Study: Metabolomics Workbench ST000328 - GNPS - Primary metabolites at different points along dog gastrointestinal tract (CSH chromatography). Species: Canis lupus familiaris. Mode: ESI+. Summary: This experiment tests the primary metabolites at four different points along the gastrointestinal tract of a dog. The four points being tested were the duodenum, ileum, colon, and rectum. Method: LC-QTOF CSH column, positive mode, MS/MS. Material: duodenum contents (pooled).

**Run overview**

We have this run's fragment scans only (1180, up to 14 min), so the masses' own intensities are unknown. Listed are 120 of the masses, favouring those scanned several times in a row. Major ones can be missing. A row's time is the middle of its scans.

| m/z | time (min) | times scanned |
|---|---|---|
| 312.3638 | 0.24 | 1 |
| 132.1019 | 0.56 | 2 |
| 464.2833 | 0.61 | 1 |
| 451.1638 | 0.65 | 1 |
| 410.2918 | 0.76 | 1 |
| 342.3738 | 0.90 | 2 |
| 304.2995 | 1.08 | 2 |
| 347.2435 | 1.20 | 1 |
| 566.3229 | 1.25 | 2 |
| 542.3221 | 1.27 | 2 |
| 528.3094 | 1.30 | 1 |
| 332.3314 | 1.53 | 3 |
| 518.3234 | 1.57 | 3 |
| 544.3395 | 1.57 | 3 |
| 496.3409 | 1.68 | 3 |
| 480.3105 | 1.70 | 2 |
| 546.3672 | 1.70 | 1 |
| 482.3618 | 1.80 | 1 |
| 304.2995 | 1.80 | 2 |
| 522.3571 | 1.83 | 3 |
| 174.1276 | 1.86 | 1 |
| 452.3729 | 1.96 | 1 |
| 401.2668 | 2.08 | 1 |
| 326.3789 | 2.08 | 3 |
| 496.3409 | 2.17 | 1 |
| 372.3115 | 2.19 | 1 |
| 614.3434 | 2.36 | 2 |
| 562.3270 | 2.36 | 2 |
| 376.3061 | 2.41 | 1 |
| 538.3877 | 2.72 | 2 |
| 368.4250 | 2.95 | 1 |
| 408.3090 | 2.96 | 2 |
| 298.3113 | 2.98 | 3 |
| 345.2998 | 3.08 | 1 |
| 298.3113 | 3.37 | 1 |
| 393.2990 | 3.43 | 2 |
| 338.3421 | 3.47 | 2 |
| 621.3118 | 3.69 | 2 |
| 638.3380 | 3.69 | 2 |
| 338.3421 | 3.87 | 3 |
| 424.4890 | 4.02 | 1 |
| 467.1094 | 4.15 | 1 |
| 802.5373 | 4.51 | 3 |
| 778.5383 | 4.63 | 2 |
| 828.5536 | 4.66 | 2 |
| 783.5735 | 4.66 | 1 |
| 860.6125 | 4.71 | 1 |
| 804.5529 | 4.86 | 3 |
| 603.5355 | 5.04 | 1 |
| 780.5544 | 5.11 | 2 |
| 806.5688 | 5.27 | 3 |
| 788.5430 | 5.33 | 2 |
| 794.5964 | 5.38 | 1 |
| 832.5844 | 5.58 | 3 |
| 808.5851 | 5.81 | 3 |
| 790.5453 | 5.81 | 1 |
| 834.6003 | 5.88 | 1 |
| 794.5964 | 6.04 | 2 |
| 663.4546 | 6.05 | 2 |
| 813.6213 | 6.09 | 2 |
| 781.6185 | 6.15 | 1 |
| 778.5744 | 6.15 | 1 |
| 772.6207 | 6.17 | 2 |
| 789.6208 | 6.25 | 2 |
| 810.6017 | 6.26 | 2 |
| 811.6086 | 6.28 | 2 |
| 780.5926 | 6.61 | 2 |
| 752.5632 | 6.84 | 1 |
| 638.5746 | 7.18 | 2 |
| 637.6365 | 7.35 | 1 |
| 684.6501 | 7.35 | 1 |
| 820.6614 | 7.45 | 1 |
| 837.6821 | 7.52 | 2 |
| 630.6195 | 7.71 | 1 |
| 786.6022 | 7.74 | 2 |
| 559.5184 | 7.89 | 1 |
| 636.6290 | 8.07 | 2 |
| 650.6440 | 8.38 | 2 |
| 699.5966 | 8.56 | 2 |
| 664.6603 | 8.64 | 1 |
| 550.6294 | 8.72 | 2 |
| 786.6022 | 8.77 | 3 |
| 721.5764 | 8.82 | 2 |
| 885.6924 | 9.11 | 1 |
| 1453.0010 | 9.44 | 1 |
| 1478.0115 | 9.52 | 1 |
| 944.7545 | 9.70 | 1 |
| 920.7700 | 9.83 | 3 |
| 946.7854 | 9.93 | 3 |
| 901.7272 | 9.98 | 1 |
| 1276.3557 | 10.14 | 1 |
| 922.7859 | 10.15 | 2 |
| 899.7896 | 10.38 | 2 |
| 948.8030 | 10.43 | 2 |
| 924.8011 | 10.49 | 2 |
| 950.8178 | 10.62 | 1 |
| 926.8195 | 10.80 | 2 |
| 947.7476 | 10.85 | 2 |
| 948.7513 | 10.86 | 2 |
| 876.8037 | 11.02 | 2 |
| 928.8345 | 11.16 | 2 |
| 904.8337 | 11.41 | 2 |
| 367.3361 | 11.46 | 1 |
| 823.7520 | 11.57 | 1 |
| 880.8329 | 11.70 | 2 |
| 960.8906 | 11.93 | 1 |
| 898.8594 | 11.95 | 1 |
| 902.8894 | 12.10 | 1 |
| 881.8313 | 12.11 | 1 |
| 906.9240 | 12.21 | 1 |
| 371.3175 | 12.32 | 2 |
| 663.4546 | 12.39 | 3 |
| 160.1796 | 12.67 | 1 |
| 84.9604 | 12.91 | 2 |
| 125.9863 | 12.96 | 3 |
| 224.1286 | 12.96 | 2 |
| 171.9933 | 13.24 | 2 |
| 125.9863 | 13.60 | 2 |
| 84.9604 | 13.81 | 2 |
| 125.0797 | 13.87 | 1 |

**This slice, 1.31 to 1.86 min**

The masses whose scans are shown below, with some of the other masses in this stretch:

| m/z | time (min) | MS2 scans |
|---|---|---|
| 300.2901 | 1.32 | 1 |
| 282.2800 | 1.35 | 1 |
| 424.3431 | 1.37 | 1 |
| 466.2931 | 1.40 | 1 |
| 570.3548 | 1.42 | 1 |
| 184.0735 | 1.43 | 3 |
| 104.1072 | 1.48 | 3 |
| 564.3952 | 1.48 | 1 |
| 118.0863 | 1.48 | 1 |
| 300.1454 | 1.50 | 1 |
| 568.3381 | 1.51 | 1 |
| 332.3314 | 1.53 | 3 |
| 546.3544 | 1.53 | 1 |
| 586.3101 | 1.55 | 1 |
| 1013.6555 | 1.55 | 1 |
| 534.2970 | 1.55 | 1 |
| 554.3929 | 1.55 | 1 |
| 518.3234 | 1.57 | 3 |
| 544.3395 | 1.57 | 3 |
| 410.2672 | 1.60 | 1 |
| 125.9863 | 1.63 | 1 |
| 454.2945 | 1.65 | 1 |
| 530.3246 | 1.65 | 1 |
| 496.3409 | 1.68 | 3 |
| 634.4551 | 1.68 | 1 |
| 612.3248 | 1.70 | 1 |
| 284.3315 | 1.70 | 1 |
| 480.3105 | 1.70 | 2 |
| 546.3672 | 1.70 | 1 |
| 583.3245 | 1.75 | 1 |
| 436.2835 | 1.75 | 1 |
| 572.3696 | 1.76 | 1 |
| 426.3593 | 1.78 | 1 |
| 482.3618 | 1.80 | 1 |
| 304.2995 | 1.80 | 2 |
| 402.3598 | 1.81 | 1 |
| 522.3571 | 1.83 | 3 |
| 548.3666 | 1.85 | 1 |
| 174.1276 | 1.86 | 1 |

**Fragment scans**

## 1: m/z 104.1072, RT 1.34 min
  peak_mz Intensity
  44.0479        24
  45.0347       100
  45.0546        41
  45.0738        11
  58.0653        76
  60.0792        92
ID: Ion formula probably C5H14NO+. Possibly formed in the source.

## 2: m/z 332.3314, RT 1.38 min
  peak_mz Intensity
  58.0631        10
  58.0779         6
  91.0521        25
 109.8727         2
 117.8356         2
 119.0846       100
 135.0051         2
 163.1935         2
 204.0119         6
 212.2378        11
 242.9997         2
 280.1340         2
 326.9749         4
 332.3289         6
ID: Ion formula probably C23H42N+. A better scan would help confirm this. (p = 0.88).
Peaks: 119.0846 C9H11+; 212.2378 C14H30N+; 332.3289 precursor

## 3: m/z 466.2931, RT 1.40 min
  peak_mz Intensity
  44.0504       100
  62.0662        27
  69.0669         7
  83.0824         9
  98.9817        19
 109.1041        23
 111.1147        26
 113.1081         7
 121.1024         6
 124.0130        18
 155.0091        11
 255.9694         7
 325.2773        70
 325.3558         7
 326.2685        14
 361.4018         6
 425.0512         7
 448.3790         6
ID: Ion formula probably C22H45NO7P+.

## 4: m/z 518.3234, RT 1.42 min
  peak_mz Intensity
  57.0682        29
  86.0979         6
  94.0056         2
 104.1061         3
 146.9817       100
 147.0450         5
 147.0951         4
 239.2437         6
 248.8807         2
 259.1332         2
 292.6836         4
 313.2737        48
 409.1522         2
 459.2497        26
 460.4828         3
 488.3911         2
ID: Tentatively the lipid LPC 16:0 (C24H50NO7P, [M+Na]+). (p = 0.61).
Peaks: 146.9817 C2H5NaO4P+; 147.0450 C9H7O2+; 313.2737 C19H37O3+; 459.2497 C21H41NaO7P+

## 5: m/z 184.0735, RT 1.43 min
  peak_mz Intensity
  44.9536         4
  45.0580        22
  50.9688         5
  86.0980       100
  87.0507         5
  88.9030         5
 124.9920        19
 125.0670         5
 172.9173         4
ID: The ion is C5H15NO4P+. A better scan would help confirm this. Some main peaks are unassigned, so the spectrum may be mixed.

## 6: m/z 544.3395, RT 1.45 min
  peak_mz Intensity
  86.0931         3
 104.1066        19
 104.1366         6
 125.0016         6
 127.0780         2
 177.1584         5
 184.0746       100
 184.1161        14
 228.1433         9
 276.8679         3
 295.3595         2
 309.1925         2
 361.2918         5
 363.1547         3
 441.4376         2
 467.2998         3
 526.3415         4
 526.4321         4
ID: Ion formula probably C26H52NNaO7P+. A better scan would help confirm this.

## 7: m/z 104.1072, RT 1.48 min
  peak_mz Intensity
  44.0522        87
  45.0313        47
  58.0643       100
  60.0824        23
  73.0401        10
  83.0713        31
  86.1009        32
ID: The ion is C5H14NO+. A better scan would help confirm this. Some main peaks are unassigned, so the spectrum may be mixed.

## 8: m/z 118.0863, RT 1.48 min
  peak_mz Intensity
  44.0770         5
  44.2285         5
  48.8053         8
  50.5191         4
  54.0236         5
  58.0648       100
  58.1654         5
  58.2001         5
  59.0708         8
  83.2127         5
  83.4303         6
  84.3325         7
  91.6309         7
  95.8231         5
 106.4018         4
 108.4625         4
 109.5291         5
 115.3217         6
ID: The ion is C5H12NO2+. (p = 0.99).
Peaks: 58.0648 C3H8N+

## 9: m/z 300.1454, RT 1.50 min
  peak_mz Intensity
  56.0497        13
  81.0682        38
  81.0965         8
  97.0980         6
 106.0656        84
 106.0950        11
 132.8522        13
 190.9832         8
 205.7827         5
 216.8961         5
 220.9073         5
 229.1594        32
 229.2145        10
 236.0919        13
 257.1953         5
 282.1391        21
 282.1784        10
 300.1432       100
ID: Small ions: 106.0656 C7H8N+, 56.0497 C3H6N+.

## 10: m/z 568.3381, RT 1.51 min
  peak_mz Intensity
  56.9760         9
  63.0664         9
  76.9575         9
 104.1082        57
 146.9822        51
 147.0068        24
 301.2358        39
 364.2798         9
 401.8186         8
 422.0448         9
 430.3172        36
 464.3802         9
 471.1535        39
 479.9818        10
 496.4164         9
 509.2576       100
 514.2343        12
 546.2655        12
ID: The ion is C28H52NNaO7P+. This ion alone may not settle the call.

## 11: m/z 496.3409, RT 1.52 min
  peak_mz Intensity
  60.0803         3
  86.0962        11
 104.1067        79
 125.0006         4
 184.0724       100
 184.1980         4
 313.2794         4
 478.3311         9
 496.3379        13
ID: Level 3: LPC 16:0 | C24H50NO7P | [M+H]+.
Peaks: 86.0962 C5H12N+; 104.1067 C5H14NO+; 125.0006 C2H6O4P+; 184.0724 C5H15NO4P+; 478.3311 C24H49NO6P+; 496.3379 precursor

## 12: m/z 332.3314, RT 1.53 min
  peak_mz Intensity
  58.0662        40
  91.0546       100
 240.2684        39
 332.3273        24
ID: [M]+ of C23H42N: Benzyl-dimethyl-tetradecylammonium, CCCCCCCCCCCCCC[N+](C)(C)Cc1ccccc1, or an isomer much like it. (p = 0.97). Class: Benzene and substituted derivatives.
Peaks: 58.0662 C3H8N+; 91.0546 C7H7+; 240.2684 C16H34N+; 332.3273 precursor

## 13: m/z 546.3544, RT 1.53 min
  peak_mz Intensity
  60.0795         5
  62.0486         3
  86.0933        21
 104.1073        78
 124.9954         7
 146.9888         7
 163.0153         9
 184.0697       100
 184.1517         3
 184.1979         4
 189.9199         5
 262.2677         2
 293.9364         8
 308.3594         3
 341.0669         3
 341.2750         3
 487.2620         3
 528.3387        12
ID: The ion is C28H53NO7P+. A better scan would help confirm this.

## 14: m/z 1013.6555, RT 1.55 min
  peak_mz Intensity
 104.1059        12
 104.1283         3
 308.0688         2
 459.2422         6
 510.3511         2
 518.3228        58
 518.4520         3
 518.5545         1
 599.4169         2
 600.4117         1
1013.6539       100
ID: Appears at about the same time as scan 4, and the two masses fit one molecule, C24H50NO7P, as [M+Na]+ there and [2M+Na]+ here. Likely the lipid LPC 16:0 (C24H50NO7P, [2M+Na]+). This ion alone may not settle the call. (p = 0.81).
Peaks: 518.4520 C31H61NNaO3+; 1013.6539 precursor

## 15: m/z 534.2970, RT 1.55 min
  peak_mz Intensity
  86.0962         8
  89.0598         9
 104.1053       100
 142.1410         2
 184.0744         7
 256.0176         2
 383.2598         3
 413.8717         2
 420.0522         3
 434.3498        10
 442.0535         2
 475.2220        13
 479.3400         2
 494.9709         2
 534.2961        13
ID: Comes out with scan 14, and the two masses fit one molecule, C24H50NO7P, as [2M+Na]+ there and [M+K]+ here. The ion is then C24H50KNO7P+.

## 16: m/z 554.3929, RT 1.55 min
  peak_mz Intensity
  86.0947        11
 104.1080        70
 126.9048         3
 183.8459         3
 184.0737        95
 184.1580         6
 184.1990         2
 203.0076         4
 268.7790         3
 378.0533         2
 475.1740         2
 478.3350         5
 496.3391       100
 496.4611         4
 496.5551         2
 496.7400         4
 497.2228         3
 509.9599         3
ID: Likely formula C26H53N2O7P ([M+NH4]+, ion C26H57N3O7P+). (p = 0.70).
Peaks: 104.1080 C5H14NO+; 184.0737 C5H15NO4P+; 496.3391 C24H51NO7P+

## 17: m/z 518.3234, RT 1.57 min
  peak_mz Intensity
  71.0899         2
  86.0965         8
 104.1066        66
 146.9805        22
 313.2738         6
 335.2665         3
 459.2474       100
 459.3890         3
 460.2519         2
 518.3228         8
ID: Appears at about the same time as scan 14, and the two masses fit one molecule, C24H50NO7P, as [2M+Na]+ there and [M+Na]+ here. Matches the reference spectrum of LPC 16:0: C24H50NO7P, ion [M+Na]+. Belongs to lysophosphatidylcholine.
Peaks: 86.0965 C5H12N+; 104.1066 C5H14NO+; 313.2738 C19H37O3+; 459.2474 C21H41NaO7P+; 518.3228 precursor

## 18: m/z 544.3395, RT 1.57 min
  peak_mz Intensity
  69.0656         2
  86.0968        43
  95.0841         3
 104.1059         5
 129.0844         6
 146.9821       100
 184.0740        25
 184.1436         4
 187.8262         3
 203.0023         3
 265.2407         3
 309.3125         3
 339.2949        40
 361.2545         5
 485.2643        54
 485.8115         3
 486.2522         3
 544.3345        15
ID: Likely the lipid LPC 18:1 (C26H52NO7P, [M+Na]+). (p = 0.79).
Peaks: 86.0968 C5H12N+; 146.9821 C2H5NaO4P+; 485.2643 C23H43NaO7P+; 544.3345 precursor

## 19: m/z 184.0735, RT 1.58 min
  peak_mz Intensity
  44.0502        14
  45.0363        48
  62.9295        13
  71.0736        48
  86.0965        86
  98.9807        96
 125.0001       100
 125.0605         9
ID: [M+H]+, C5H14NO4P, C[N+](C)(C)CCOP(=O)([O-])O, Phosphocholine [level 2]. (Organonitrogen compounds).
Peaks: 86.0965 C5H12N+; 125.0001 C2H6O4P+

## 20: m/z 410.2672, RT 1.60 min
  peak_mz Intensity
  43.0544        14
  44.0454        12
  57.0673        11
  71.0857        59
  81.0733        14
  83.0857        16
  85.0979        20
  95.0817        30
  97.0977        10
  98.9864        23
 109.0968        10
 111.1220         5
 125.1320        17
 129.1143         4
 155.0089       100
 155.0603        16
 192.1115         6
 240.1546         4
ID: Small ions: 125.1320 C9H17+, 83.0857 C6H11+, 71.0857 C5H11+, 43.0544 C3H7+.

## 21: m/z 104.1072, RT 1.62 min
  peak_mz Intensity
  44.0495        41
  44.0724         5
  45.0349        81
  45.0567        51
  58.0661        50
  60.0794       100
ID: The ion is C5H14NO+. A better scan would help confirm this.

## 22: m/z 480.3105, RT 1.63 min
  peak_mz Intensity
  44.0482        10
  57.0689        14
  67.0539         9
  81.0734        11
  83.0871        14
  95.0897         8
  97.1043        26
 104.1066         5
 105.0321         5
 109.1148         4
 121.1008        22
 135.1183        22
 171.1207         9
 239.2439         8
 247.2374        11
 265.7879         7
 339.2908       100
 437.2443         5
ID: Lipid: LPE 18:1 (C23H46NO7P, [M+H]+).
Peaks: 67.0539 C5H7+; 121.1008 C9H13+; 339.2908 C21H39O3+

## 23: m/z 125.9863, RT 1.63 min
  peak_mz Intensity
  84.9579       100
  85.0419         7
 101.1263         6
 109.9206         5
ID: Reads as inorganic or metal-containing ion. (p = 0.65)

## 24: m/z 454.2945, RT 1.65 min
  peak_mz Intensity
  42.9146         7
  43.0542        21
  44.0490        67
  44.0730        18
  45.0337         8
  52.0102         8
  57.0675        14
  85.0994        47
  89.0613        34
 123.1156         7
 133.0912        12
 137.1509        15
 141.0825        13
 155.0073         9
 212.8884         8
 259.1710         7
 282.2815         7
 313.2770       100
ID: Ion formula probably C21H45NO7P+.

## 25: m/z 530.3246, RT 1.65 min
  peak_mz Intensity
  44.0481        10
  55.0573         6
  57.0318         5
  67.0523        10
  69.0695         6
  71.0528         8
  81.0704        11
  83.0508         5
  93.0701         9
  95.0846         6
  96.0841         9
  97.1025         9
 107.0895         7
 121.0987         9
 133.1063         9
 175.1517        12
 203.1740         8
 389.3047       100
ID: Lipid: LPE 22:4 (C27H48NO7P, [M+H]+).
Peaks: 69.0695 C5H9+; 81.0704 C6H9+; 93.0701 C7H9+; 95.0846 C7H11+; 389.3047 C25H41O3+

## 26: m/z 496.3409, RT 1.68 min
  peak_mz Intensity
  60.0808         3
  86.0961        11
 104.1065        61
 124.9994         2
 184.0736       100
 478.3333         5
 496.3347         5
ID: Level 3: LPC 16:0 | C24H50NO7P | [M+H]+.
Peaks: 86.0961 C5H12N+; 104.1065 C5H14NO+; 184.0736 C5H15NO4P+; 496.3347 precursor

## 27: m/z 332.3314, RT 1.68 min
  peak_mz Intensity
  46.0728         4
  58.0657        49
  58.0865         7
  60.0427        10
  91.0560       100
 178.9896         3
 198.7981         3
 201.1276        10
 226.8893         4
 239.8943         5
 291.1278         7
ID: [M]+ of C23H42N; a weak lead is Benzyl-dimethyl-tetradecylammonium, CCCCCCCCCCCCCC[N+](C)(C)Cc1ccccc1 or something close to it. Some main peaks are unassigned, so the spectrum may be mixed.

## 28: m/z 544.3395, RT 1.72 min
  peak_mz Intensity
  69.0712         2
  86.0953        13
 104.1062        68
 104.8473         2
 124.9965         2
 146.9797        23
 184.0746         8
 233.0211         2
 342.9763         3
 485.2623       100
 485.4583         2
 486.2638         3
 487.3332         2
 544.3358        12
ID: LPC 18:1, C26H52NO7P, [M+Na]+ (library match).
Peaks: 104.1062 C5H14NO+; 485.2623 C23H43NaO7P+; 544.3358 precursor

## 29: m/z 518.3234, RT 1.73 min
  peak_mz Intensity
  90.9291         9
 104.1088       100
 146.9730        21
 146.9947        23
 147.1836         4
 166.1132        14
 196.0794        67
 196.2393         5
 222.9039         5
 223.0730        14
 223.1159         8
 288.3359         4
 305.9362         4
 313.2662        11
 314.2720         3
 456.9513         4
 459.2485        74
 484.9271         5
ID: Appears at about the same time as scan 14, and together they fit one molecule, C24H50NO7P, as [2M+Na]+ there and [M+Na]+ here. The ion is then C24H50NNaO7P+.

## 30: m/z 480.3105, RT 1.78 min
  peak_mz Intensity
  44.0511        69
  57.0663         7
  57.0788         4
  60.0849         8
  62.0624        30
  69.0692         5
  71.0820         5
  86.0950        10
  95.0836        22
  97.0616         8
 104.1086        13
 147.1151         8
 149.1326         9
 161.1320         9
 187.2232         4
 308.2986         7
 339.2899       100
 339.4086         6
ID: Level 3: LPE 18:1 | C23H46NO7P | [M+H]+.
Peaks: 69.0692 C5H9+; 149.1326 C11H17+; 161.1320 C12H17+; 339.2899 C21H39O3+

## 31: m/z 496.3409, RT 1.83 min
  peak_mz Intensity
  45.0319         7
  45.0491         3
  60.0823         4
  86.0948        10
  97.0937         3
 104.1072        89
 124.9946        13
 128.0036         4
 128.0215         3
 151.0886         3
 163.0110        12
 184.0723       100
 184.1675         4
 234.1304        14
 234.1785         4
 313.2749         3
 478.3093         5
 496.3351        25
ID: lysophosphatidylcholine; LPC 16:0; C24H50NO7P; [M+H]+.
Peaks: 104.1072 C5H14NO+; 184.0723 C5H15NO4P+; 496.3351 precursor

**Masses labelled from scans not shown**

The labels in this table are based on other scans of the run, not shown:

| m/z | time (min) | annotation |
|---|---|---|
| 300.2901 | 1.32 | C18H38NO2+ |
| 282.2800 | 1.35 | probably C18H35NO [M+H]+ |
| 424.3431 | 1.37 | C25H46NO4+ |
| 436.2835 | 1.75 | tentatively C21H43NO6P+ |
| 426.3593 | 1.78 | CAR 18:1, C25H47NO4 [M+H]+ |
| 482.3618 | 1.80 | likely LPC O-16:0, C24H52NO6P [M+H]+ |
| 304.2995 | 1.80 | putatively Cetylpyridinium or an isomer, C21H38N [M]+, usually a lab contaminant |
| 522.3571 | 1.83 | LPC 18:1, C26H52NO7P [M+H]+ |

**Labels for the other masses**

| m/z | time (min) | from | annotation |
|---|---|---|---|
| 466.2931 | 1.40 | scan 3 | tentatively C22H45NO7P+ |
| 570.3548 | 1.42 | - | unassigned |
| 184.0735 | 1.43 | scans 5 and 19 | putatively Phosphocholine, C5H14NO4P [M+H]+ |
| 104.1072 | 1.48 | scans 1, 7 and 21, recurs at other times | tentatively C5H14NO+ (perhaps background, or a peak's tail) |
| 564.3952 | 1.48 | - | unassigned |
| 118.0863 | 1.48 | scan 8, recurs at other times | C5H12NO2+ (perhaps background, or a peak's tail) |
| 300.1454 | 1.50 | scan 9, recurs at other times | unassigned (perhaps background, or a peak's tail) |
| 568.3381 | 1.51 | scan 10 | probably C28H52NNaO7P+ |
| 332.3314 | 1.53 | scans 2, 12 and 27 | Benzyl-dimethyl-tetradecylammonium or an isomer, C23H42N [M]+, usually a lab contaminant |
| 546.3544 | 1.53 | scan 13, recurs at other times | probably C28H53NO7P+ (perhaps background, or a peak's tail) |
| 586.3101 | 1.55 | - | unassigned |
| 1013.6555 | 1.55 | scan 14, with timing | probably [2M+Na]+ of the molecule that gives 518.3234 (putatively LPC 16:0) |
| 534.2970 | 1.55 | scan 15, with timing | probably [M+K]+ of the molecule that gives 518.3234 (putatively LPC 16:0) |
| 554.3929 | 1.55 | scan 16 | probably C26H53N2O7P [M+NH4]+ |
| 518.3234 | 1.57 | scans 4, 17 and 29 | putatively LPC 16:0, C24H50NO7P [M+Na]+ |
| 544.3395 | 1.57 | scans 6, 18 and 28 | likely LPC 18:1, C26H52NO7P [M+Na]+ |
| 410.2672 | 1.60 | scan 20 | unassigned |
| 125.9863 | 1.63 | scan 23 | probably an inorganic or metal-containing ion |
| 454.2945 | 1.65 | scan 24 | tentatively C21H45NO7P+ |
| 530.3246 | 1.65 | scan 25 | LPE 22:4, C27H48NO7P [M+H]+ |
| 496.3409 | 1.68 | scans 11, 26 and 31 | LPC 16:0, C24H50NO7P [M+H]+ |
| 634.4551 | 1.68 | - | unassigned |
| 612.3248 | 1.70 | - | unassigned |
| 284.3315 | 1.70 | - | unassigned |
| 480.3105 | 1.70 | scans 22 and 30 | LPE 18:1, C23H46NO7P [M+H]+ |
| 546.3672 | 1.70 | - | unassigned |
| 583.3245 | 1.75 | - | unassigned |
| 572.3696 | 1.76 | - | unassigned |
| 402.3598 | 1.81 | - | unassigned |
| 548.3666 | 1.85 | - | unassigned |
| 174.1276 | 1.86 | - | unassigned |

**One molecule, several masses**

- At 1.57 min, 3 masses probably come from one molecule, putatively LPC 16:0 (C24H50NO7P): 518.3234 [M+Na]+, 534.2970 [M+K]+ and 1013.6555 [2M+Na]+.